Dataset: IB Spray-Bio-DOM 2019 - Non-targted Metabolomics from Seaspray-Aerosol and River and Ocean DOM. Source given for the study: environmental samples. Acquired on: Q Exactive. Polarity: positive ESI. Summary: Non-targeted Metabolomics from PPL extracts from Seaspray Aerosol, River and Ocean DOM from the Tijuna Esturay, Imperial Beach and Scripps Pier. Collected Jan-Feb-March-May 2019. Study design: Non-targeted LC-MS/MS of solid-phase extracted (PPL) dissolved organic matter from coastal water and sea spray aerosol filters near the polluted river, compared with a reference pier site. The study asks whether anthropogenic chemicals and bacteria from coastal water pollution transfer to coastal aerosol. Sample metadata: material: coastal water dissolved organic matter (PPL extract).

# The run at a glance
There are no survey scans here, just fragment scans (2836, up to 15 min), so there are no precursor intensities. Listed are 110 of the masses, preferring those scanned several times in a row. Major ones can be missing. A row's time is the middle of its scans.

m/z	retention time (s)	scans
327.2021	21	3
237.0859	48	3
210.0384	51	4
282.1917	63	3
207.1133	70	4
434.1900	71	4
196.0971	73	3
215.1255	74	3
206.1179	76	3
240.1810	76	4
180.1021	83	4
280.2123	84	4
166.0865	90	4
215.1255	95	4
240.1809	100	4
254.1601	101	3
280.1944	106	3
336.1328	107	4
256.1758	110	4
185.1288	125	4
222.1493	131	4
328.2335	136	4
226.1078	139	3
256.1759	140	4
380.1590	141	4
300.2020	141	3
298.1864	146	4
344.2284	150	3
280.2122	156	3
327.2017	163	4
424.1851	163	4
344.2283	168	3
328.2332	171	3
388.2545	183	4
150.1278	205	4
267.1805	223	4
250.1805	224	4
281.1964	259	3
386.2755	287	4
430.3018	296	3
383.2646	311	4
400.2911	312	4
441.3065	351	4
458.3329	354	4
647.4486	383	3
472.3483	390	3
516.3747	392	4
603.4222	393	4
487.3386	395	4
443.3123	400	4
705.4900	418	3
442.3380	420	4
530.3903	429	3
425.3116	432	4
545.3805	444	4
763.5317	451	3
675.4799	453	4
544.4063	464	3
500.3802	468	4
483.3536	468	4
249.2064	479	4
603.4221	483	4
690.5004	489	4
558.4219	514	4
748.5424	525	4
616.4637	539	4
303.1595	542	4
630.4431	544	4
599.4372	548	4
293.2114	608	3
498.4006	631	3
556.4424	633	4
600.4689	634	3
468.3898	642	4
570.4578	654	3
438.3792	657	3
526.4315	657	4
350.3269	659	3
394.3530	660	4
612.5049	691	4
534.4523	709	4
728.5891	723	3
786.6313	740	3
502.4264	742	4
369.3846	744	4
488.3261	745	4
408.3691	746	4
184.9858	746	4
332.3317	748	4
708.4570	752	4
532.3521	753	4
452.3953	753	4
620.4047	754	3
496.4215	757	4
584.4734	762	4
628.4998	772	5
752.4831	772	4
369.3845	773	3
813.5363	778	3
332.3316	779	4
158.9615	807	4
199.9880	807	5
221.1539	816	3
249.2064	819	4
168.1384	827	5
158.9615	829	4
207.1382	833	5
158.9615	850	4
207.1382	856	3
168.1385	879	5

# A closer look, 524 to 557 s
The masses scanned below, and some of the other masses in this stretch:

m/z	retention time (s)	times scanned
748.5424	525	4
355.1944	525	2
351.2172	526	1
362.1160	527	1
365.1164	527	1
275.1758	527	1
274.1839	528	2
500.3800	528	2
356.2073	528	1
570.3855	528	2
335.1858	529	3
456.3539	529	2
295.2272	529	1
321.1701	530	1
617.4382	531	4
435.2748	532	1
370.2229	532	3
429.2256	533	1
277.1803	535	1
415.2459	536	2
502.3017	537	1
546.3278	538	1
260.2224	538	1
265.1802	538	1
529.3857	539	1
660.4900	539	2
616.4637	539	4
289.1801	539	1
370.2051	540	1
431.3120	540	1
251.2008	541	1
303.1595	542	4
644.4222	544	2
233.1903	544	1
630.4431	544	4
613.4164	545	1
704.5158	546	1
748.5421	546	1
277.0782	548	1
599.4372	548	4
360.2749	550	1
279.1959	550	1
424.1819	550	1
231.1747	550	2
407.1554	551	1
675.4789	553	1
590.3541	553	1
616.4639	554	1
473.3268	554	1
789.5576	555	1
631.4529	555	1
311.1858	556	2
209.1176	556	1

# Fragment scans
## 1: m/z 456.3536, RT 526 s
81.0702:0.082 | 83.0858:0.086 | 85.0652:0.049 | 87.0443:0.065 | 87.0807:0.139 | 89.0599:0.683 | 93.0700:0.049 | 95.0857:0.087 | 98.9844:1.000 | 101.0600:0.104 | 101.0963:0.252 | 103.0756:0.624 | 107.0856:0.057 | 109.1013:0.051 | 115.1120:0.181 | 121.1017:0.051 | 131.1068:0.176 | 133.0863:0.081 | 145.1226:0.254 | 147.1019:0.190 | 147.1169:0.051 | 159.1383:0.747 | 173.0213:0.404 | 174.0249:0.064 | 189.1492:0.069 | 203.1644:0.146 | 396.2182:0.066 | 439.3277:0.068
Ion C22H50NO8+, likely [M+NH4]+ of C22H46O8; structure open. Class: Organooxygen compounds. This scan alone may not settle the call.
Annotated peaks:
  439.3277 C22H47O8+ loss of NH3
  203.1644 C11H23O3+
  189.1492 C10H21O3+
  159.1383 C9H19O2+
  147.1169 C11H15+
  147.1019 C7H15O3+
  145.1226 C8H17O2+
  131.1068 C7H15O2+
  121.1017 C9H13+
  115.1120 C7H15O+
  109.1013 C8H13+
  107.0856 C8H11+
  103.0756 C5H11O2+
  101.0963 C6H13O+
  101.0600 C5H9O2+
  95.0857 C7H11+
  93.0700 C7H9+
  89.0599 C4H9O2+
  87.0807 C5H11O+
  87.0443 C4H7O2+
  85.0652 C5H9O+
  83.0858 C6H11+
  81.0702 C6H9+

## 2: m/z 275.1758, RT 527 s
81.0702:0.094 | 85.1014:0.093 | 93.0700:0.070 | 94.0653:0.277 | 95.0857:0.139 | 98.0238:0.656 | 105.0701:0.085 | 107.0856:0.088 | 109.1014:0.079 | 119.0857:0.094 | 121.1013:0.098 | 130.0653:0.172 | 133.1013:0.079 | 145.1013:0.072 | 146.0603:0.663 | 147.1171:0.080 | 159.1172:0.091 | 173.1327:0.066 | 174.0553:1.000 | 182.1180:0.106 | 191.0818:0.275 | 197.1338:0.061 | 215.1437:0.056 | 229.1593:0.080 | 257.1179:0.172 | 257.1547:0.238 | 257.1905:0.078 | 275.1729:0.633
Tentative formulas, best first: C16H23N2O2+, score 0.58. If right, neutral C16H22N2O2, [M+H]+. Under C16H23N2O2+: fragments: 215.1437 C15H19O+, 191.0818 C10H11N2O2+, 182.1180 C10H16NO2+, 174.0553 C10H8NO2+, 173.1327 C13H17+, 159.1172 C12H15+, 147.1171 C11H15+, 146.0603 C9H8NO+, 145.1013 C11H13+, 130.0653 C9H8N+, 121.1013 C9H13+, 119.0857 C9H11+, 109.1014 C8H13+, 107.0856 C8H11+, 105.0701 C8H9+, 98.0238 C4H4NO2+, 95.0857 C7H11+, 94.0653 C6H8N+, 93.0700 C7H9+, 85.1014 C6H13+, 81.0702 C6H9+.

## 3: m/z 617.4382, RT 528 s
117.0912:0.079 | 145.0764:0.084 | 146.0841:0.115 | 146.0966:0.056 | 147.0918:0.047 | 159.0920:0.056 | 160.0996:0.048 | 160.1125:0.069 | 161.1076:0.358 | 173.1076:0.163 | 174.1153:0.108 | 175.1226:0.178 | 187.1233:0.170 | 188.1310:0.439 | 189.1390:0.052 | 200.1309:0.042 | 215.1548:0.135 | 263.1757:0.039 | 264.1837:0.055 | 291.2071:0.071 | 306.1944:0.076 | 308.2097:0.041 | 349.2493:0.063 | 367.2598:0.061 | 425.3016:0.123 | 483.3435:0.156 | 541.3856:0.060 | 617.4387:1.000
Small ions: 173.1076 C11H13N2+, 161.1076 C10H13N2+, 160.1125 C11H14N+, 159.0920 C10H11N2+, 147.0918 C9H11N2+, 146.0966 C10H12N+, 145.0764 C9H9N2+, 117.0912 C6H13O2+.

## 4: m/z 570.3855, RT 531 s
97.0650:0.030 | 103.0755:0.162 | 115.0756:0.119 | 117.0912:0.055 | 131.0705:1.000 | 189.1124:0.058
Tentative formulas, best first: C27H56NO11+, score 0.82. If right, neutral C27H52O11, [M+NH4]+. Under C27H56NO11+: fragments: 189.1124 C9H17O4+, 131.0705 C6H11O3+, 117.0912 C6H13O2+, 115.0756 C6H11O2+, 103.0755 C5H11O2+.

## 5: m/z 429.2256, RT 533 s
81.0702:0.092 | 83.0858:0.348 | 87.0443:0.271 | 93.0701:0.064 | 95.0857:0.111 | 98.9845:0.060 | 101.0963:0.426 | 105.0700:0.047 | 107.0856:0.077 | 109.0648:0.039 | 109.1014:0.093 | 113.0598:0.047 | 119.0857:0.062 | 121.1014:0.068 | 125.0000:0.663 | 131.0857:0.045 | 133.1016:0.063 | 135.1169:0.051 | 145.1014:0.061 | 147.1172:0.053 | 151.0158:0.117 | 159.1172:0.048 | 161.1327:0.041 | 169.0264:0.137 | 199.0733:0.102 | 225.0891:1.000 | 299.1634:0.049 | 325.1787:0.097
[M+H]+ of C18H37O9P; a weak lead is 4-[2-[bis(2-butoxyethoxy)phosphoryloxy]ethoxy]butanoic acid, CCCCOCCOP(=O)(OCCOCCCC)OCCOCCCC(=O)O or something close to it.
Annotated peaks:
  325.1787 C14H30O6P+
  225.0891 C8H18O5P+
  199.0733 C6H16O5P+
  169.0264 C4H10O5P+
  161.1327 C12H17+
  159.1172 C12H15+
  151.0158 C4H8O4P+
  147.1172 C11H15+
  145.1014 C11H13+
  135.1169 C10H15+
  131.0857 C10H11+
  125.0000 C2H6O4P+
  121.1014 C9H13+
  119.0857 C9H11+
  113.0598 C6H9O2+
  109.1014 C8H13+
  107.0856 C8H11+
  105.0700 C8H9+
  101.0963 C6H13O+
  98.9845 H4O4P+
  95.0857 C7H11+
  93.0701 C7H9+
  87.0443 C4H7O2+
  83.0858 C6H11+
  81.0702 C6H9+
Ranked candidates for C18H37O9P [M+H]+:
  4-[2-[bis(2-butoxyethoxy)phosphoryloxy]ethoxy]butanoic acid, CCCCOCCOP(=O)(OCCOCCCC)OCCOCCCC(=O)O 32%
  none of these 68%

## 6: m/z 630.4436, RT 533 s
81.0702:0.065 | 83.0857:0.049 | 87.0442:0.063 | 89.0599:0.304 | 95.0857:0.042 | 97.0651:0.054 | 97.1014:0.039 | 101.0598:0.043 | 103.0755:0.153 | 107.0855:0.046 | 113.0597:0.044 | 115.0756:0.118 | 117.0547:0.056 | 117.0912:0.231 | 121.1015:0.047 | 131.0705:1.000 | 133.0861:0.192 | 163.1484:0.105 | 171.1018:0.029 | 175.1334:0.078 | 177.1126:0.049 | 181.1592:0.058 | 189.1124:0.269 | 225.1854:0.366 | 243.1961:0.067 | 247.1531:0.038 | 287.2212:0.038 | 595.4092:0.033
Ion C30H64NO12+, likely [M+NH4]+ of C30H60O12; structure open. This scan alone may not settle the call.
Annotated peaks:
  243.1961 C14H27O3+
  225.1854 C14H25O2+
  189.1124 C9H17O4+
  181.1592 C12H21O+
  177.1126 C8H17O4+
  175.1334 C9H19O3+
  163.1484 C12H19+
  131.0705 C6H11O3+
  121.1015 C9H13+
  117.0912 C6H13O2+
  117.0547 C5H9O3+
  115.0756 C6H11O2+
  113.0597 C6H9O2+
  107.0855 C8H11+
  103.0755 C5H11O2+
  101.0598 C5H9O2+
  97.0651 C6H9O+
  95.0857 C7H11+
  89.0599 C4H9O2+
  87.0442 C4H7O2+
  83.0857 C6H11+
  81.0702 C6H9+

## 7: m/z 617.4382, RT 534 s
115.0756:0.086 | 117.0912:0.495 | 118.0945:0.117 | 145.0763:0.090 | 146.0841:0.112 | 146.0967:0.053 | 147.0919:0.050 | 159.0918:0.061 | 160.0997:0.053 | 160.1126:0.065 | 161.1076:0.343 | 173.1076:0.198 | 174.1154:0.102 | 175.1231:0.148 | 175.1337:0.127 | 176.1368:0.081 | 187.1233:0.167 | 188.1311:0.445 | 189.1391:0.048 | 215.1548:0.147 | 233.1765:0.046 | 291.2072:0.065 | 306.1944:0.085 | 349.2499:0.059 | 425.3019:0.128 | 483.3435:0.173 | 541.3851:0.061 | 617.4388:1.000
Small ions: 173.1076 C11H13N2+, 161.1076 C10H13N2+, 160.1126 C11H14N+, 159.0918 C10H11N2+, 147.0919 C9H11N2+, 146.0967 C10H12N+, 145.0763 C9H9N2+, 117.0912 C6H13O2+, 115.0756 C6H11O2+.

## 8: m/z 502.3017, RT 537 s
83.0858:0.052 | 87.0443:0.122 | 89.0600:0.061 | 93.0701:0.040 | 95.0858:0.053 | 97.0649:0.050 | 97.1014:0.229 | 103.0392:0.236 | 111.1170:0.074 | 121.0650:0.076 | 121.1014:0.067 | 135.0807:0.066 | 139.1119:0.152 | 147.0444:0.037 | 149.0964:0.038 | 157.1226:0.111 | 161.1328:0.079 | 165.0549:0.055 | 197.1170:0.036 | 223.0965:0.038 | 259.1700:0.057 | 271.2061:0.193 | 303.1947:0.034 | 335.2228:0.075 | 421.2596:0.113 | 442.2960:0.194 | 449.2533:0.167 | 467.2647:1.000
Ion C25H44NO9+, likely [M+NH4]+ of C25H40O9; structure open.
Annotated peaks:
  467.2647 C25H39O8+ loss of H2O + NH3
  449.2533 C25H37O7+ loss of 2 H2O + NH3
  421.2596 C24H37O6+
  335.2228 C20H31O4+
  271.2061 C19H27O+
  259.1700 C17H23O2+
  165.0549 C9H9O3+
  161.1328 C12H17+
  157.1226 C9H17O2+
  139.1119 C9H15O+
  135.0807 C9H11O+
  121.1014 C9H13+
  121.0650 C8H9O+
  111.1170 C8H15+
  103.0392 C4H7O3+
  97.1014 C7H13+
  97.0649 C6H9O+
  95.0858 C7H11+
  93.0701 C7H9+
  89.0600 C4H9O2+
  87.0443 C4H7O2+
  83.0858 C6H11+

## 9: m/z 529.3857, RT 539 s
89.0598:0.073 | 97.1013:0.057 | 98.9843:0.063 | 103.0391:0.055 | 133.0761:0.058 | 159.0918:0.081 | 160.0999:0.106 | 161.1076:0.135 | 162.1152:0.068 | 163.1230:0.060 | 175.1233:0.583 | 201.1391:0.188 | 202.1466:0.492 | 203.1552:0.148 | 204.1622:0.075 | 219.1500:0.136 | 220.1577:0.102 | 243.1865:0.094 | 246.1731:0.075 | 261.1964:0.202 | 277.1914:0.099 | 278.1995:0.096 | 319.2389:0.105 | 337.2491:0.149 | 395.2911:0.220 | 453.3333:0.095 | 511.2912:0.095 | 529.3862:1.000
Ion C28H53N2O7+, likely [M+H]+ of C28H52N2O7; structure open. This scan alone may not settle the call.
Annotated peaks:
  529.3862 C28H53N2O7+ precursor
  453.3333 C25H45N2O5+ loss of C3H8O2
  395.2911 C22H39N2O4+
  337.2491 C19H33N2O3+
  278.1995 C16H26N2O2+•
  277.1914 C16H25N2O2+
  261.1964 C16H25N2O+
  246.1731 C15H22N2O+•
  243.1865 C16H23N2+
  220.1577 C13H20N2O+•
  219.1500 C13H19N2O+
  204.1622 C13H20N2+•
  203.1552 C13H19N2+
  202.1466 C13H18N2+•
  201.1391 C13H17N2+
  175.1233 C11H15N2+
  163.1230 C10H15N2+
  162.1152 C10H14N2+•
  161.1076 C10H13N2+
  160.0999 C10H12N2+•
  159.0918 C10H11N2+
  103.0391 C4H7O3+
  97.1013 C7H13+

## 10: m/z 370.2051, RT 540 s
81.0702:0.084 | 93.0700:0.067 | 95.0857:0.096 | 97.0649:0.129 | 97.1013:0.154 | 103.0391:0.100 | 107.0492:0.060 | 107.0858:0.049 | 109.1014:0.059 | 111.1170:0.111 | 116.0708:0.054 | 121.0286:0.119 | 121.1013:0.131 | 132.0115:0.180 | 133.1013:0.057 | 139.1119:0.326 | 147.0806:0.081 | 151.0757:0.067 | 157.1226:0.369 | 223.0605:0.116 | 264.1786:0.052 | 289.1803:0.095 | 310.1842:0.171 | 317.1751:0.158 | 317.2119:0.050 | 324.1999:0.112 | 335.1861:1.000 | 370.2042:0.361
The ion is C19H32NO4S+. This scan alone may not settle the call.
Annotated peaks:
  370.2042 C19H32NO4S+ precursor
  324.1999 C18H30NO2S+ loss of CH2O2
  310.1842 C17H28NO2S+ loss of C2H4O2
  289.1803 C18H25O3+
  264.1786 C16H26NS+
  157.1226 C9H17O2+
  151.0757 C9H11O2+
  147.0806 C10H11O+
  139.1119 C9H15O+
  132.0115 C4H6NO2S+
  121.1013 C9H13+
  121.0286 C7H5O2+
  116.0708 C5H10NO2+
  111.1170 C8H15+
  109.1014 C8H13+
  107.0858 C8H11+
  107.0492 C7H7O+
  103.0391 C4H7O3+
  97.1013 C7H13+
  97.0649 C6H9O+
  95.0857 C7H11+
  93.0700 C7H9+
  81.0702 C6H9+

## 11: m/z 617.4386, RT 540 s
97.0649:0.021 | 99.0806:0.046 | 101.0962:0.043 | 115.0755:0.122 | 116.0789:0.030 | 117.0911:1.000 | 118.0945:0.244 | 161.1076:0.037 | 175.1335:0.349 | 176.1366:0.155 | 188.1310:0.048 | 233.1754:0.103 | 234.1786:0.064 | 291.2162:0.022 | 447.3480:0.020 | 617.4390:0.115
Small ions: 117.0911 C6H13O2+, 115.0755 C6H11O2+.

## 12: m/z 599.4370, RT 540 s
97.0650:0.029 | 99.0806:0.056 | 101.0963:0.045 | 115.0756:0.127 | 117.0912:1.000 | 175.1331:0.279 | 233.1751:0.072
Tentatively PPG (10), CC(O)COC(C)COC(C)COC(C)COC(C)COC(C)COC(C)COC(C)COC(C)COC(C)CO (C30H62O11, [M+H]+). Class: Organooxygen compounds.
Annotated peaks:
  233.1751 C12H25O4+
  175.1331 C9H19O3+
  117.0912 C6H13O2+
  115.0756 C6H11O2+
  101.0963 C6H13O+
  99.0806 C6H11O+
Ranked candidates for C30H62O11 [M+H]+:
  PPG (10), CC(O)COC(C)COC(C)COC(C)COC(C)COC(C)COC(C)COC(C)COC(C)COC(C)CO 51%
  CC(O)COC(C)COC(C)COC(C)COC(C)COCC(C)OCC(C)OCC(C)OCC(C)OCC(C)O 9%
  none of these 40%

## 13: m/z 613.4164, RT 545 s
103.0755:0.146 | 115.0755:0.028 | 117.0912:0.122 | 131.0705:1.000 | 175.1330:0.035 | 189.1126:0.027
Elutes with scan 6, and the two masses fit one molecule, C30H60O12, as [M+NH4]+ there and [M+H]+ here. The ion is then C30H61O12+.
Annotated peaks:
  131.0705 C6H11O3+
  117.0912 C6H13O2+
  103.0755 C5H11O2+

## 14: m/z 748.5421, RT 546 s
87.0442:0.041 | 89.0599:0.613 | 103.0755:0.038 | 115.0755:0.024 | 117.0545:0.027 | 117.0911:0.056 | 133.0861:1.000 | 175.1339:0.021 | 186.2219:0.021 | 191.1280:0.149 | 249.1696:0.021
Best ion formula, uncertain: C36H78NO14+. Class: Organooxygen compounds.
Annotated peaks:
  191.1280 C9H19O4+
  117.0911 C6H13O2+
  89.0599 C4H9O2+
  87.0442 C4H7O2+

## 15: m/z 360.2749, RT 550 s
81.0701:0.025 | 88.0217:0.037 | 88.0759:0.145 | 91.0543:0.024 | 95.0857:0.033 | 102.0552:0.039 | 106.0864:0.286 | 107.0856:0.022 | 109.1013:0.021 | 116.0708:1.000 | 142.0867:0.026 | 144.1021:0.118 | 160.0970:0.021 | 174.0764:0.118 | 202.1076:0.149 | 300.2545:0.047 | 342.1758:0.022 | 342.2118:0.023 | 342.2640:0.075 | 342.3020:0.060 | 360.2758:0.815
Ion C19H38NO5+, likely [M+H]+ of C19H37NO5; structure open.
Annotated peaks:
  360.2758 C19H38NO5+ precursor
  342.2640 C19H36NO4+ loss of H2O
  300.2545 C17H34NO3+ loss of C2H4O2
  202.1076 C9H16NO4+
  174.0764 C7H12NO4+
  144.1021 C7H14NO2+
  116.0708 C5H10NO2+
  106.0864 C4H12NO2+
  88.0759 C4H10NO+

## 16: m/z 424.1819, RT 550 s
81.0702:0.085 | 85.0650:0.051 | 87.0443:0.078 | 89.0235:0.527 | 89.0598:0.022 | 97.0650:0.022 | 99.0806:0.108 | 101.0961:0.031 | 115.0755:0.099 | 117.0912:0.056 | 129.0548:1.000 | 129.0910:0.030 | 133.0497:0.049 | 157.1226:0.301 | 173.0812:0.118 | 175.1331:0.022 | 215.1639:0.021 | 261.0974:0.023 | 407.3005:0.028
Ion C17H30NO11+, likely [M+NH4]+ of C17H26O11; structure open. Class: Carboxylic acids and derivatives.
Annotated peaks:
  173.0812 C8H13O4+
  157.1226 C9H17O2+
  133.0497 C5H9O4+
  129.0548 C6H9O3+
  117.0912 C6H13O2+
  115.0755 C6H11O2+
  99.0806 C6H11O+
  89.0235 C3H5O3+
  87.0443 C4H7O2+
  85.0650 C5H9O+
  81.0702 C6H9+
Ranked candidates for C17H26O11 [M+NH4]+:
  C=CCOC(=O)OCCOCCOC(=O)OCCOCCOC(=O)OCC=C (in silico) 14%
  none of these 86%

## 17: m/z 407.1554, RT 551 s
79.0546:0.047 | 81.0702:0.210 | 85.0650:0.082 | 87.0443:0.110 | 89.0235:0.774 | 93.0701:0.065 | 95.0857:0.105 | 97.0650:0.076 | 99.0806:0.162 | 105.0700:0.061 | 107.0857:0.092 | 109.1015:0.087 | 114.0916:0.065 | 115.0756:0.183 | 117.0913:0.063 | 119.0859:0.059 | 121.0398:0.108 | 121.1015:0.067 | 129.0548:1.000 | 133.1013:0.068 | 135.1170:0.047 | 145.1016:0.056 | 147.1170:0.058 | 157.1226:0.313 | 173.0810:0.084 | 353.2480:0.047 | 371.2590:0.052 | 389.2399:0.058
Comes out with scan 16, and together they fit one molecule, C17H26O11, as [M+NH4]+ there and [M+H]+ here. The ion is then C17H27O11+.
Annotated peaks:
  173.0810 C8H13O4+
  157.1226 C9H17O2+
  147.1170 C11H15+
  145.1016 C11H13+
  135.1170 C10H15+
  129.0548 C6H9O3+
  121.1015 C9H13+
  119.0859 C9H11+
  117.0913 C6H13O2+
  115.0756 C6H11O2+
  109.1015 C8H13+
  107.0857 C8H11+
  105.0700 C8H9+
  99.0806 C6H11O+
  97.0650 C6H9O+
  95.0857 C7H11+
  93.0701 C7H9+
  89.0235 C3H5O3+
  87.0443 C4H7O2+
  85.0650 C5H9O+
  81.0702 C6H9+
  79.0546 C6H7+

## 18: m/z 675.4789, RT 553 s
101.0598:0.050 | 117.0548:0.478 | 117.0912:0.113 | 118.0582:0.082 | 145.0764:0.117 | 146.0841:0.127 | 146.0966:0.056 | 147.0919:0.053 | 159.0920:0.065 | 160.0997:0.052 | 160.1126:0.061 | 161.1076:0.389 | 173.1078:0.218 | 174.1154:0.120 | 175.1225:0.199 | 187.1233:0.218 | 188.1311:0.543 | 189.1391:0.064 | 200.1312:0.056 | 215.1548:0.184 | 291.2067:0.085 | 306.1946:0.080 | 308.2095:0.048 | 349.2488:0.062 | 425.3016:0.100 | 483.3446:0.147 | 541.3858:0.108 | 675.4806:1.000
Small ions: 173.1078 C11H13N2+, 161.1076 C10H13N2+, 160.1126 C11H14N+, 159.0920 C10H11N2+, 147.0919 C9H11N2+, 146.0966 C10H12N+, 145.0764 C9H9N2+, 117.0912 C6H13O2+, 117.0548 C5H9O3+, 101.0598 C5H9O2+.

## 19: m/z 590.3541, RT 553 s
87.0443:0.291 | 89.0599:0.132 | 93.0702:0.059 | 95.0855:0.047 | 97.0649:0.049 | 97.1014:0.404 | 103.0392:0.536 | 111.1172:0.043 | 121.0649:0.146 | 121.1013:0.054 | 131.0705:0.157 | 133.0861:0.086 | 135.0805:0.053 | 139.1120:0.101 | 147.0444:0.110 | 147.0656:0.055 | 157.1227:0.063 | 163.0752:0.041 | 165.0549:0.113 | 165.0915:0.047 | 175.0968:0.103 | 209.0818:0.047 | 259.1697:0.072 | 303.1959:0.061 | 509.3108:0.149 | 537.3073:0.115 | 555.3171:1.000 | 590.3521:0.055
Ion C29H52NO11+, likely [M+NH4]+ of C29H48O11; structure open.
Annotated peaks:
  590.3521 C29H52NO11+ precursor
  555.3171 C29H47O10+ loss of H2O + NH3
  537.3073 C29H45O9+ loss of 2 H2O + NH3
  509.3108 C28H45O8+
  303.1959 C19H27O3+
  259.1697 C17H23O2+
  209.0818 C11H13O4+
  175.0968 C8H15O4+
  165.0915 C10H13O2+
  165.0549 C9H9O3+
  163.0752 C10H11O2+
  157.1227 C9H17O2+
  147.0656 C6H11O4+
  147.0444 C9H7O2+
  139.1120 C9H15O+
  135.0805 C9H11O+
  131.0705 C6H11O3+
  121.1013 C9H13+
  121.0649 C8H9O+
  111.1172 C8H15+
  103.0392 C4H7O3+
  97.1014 C7H13+
  97.0649 C6H9O+
  95.0855 C7H11+
  93.0702 C7H9+
  89.0599 C4H9O2+
  87.0443 C4H7O2+

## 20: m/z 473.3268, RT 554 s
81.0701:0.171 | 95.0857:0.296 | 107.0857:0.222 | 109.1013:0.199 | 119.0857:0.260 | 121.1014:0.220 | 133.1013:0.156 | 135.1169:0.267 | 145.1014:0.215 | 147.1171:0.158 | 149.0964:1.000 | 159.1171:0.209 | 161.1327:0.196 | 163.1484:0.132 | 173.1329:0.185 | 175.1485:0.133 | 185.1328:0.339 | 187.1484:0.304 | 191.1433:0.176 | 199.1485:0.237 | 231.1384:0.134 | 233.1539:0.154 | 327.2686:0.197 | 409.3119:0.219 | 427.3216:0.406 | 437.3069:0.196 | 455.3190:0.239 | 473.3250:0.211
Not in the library, but it fragments like Platanic acid (CC(=O)C1CCC2(C(=O)O)CCC3(C)C(CCC4C5(C)CCC(O)C(C)(C)C5CCC43C)C12) offset by +13.9793 = +O -H2. Likely C29H44O5, observed as [M+H]+. Suggests CH2 oxidized to a carbonyl. The scaffold is a hypothesis.
Annotated peaks:
  473.3250 C29H45O5+ precursor
  437.3069 C29H41O3+ loss of 2 H2O
  427.3216 C28H43O3+ loss of CH2O2
  233.1539 C15H21O2+
  191.1433 C13H19O+
  187.1484 C14H19+
  185.1328 C14H17+
  175.1485 C13H19+
  173.1329 C13H17+
  163.1484 C12H19+
  161.1327 C12H17+
  159.1171 C12H15+
  149.0964 C10H13O+
  147.1171 C11H15+
  145.1014 C11H13+
  135.1169 C10H15+
  121.1014 C9H13+
  119.0857 C9H11+
  109.1013 C8H13+
  107.0857 C8H11+
  95.0857 C7H11+
  81.0701 C6H9+

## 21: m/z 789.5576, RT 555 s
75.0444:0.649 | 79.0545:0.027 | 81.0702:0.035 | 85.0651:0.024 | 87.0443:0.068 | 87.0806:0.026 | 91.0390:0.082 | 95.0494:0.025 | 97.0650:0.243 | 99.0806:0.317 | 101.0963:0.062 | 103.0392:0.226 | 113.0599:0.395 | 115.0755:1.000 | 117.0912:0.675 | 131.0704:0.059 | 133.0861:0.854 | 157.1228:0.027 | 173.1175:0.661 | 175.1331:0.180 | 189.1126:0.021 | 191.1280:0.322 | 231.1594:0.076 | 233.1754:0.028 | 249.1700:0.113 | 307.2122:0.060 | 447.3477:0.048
Best ion formula, uncertain: C39H81O15+.
Annotated peaks:
  307.2122 C15H31O6+
  249.1700 C12H25O5+
  231.1594 C12H23O4+
  191.1280 C9H19O4+
  175.1331 C9H19O3+
  173.1175 C9H17O3+
  131.0704 C6H11O3+
  117.0912 C6H13O2+
  115.0755 C6H11O2+
  113.0599 C6H9O2+
  103.0392 C4H7O3+
  101.0963 C6H13O+
  99.0806 C6H11O+
  97.0650 C6H9O+
  91.0390 C3H7O3+
  87.0443 C4H7O2+
  75.0444 C3H7O2+

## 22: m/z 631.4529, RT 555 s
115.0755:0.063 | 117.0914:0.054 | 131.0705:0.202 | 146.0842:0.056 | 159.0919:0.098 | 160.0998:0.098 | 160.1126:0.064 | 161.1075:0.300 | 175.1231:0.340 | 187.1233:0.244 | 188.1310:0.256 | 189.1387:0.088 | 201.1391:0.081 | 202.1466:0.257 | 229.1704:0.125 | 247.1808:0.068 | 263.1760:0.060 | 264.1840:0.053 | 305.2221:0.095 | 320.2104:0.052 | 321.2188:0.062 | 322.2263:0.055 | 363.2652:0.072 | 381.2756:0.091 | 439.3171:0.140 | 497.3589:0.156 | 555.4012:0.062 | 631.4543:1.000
Small ions: 161.1075 C10H13N2+, 160.1126 C11H14N+, 159.0919 C10H11N2+, 131.0705 C6H11O3+, 117.0914 C6H13O2+, 115.0755 C6H11O2+.

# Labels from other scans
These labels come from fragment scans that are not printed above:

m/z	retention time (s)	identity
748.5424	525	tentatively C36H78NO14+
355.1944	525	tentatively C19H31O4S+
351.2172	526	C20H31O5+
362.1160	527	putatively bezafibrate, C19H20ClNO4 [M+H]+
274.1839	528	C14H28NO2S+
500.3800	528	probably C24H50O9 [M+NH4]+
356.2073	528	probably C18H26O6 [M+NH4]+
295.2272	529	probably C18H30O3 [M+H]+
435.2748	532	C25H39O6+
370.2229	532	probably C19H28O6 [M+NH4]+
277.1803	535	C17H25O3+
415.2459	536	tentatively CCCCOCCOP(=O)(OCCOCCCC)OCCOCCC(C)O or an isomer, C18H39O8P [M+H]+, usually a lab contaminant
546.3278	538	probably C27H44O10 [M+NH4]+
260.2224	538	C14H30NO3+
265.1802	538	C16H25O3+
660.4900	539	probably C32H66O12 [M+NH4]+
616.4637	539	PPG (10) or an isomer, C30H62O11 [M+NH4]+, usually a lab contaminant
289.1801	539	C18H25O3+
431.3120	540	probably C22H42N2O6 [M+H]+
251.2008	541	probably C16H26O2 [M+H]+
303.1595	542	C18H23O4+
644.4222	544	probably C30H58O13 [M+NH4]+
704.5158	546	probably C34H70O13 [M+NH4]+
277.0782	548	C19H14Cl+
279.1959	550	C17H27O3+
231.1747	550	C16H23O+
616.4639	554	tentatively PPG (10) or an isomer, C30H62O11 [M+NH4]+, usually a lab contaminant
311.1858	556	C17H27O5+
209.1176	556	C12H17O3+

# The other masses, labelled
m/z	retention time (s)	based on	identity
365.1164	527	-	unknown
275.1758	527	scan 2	unknown
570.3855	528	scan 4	unknown
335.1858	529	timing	probably [M+H-H2O]+ of the molecule that gives 370.2229 (C19H28O6)
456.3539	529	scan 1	probably C22H46O8 [M+NH4]+
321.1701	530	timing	probably [M+H-H2O]+ of the molecule that gives 356.2073 (C18H26O6)
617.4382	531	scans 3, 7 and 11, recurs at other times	unknown (perhaps background, or a peak's tail)
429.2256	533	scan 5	tentatively 4-[2-[bis(2-butoxyethoxy)phosphoryloxy]ethoxy]butanoic acid or an isomer, C18H37O9P [M+H]+, usually a lab contaminant
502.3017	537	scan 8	probably C25H40O9 [M+NH4]+
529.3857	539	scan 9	probably C28H52N2O7 [M+H]+
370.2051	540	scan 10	probably C19H32NO4S+
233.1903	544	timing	probably [M+H-H2O]+ of the molecule that gives 251.2008 (C16H26O2)
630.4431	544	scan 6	probably C30H60O12 [M+NH4]+
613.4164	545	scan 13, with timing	probably [M+H]+ of the molecule that gives 630.4431 (C30H60O12)
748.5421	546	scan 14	tentatively C36H78NO14+
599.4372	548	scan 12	tentatively PPG (10), C30H62O11 [M+H]+, usually a lab contaminant
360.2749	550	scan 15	probably C19H37NO5 [M+H]+
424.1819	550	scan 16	probably C17H26O11 [M+NH4]+
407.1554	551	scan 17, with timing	probably [M+H]+ of the molecule that gives 424.1819 (C17H26O11)
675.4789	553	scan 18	unknown
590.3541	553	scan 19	probably C29H48O11 [M+NH4]+
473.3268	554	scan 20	probably C29H44O5 [M+H]+
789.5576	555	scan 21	tentatively C39H81O15+
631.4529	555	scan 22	unknown

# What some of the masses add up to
- At 528 s, 2 masses probably come from one molecule, C18H26O6: 356.2073 [M+NH4]+ and 321.1701 [M+H-H2O]+.
- At 532 s, 2 masses probably come from one molecule, C19H28O6: 370.2229 [M+NH4]+ and 335.1858 [M+H-H2O]+.
- At 541 s, 2 masses probably come from one molecule, C16H26O2: 251.2008 [M+H]+ and 233.1903 [M+H-H2O]+.
- At 544 s, 2 masses probably come from one molecule, C30H60O12: 630.4431 [M+NH4]+ and 613.4164 [M+H]+.
- At 550 s, 2 masses probably come from one molecule, C17H26O11: 424.1819 [M+NH4]+ and 407.1554 [M+H]+.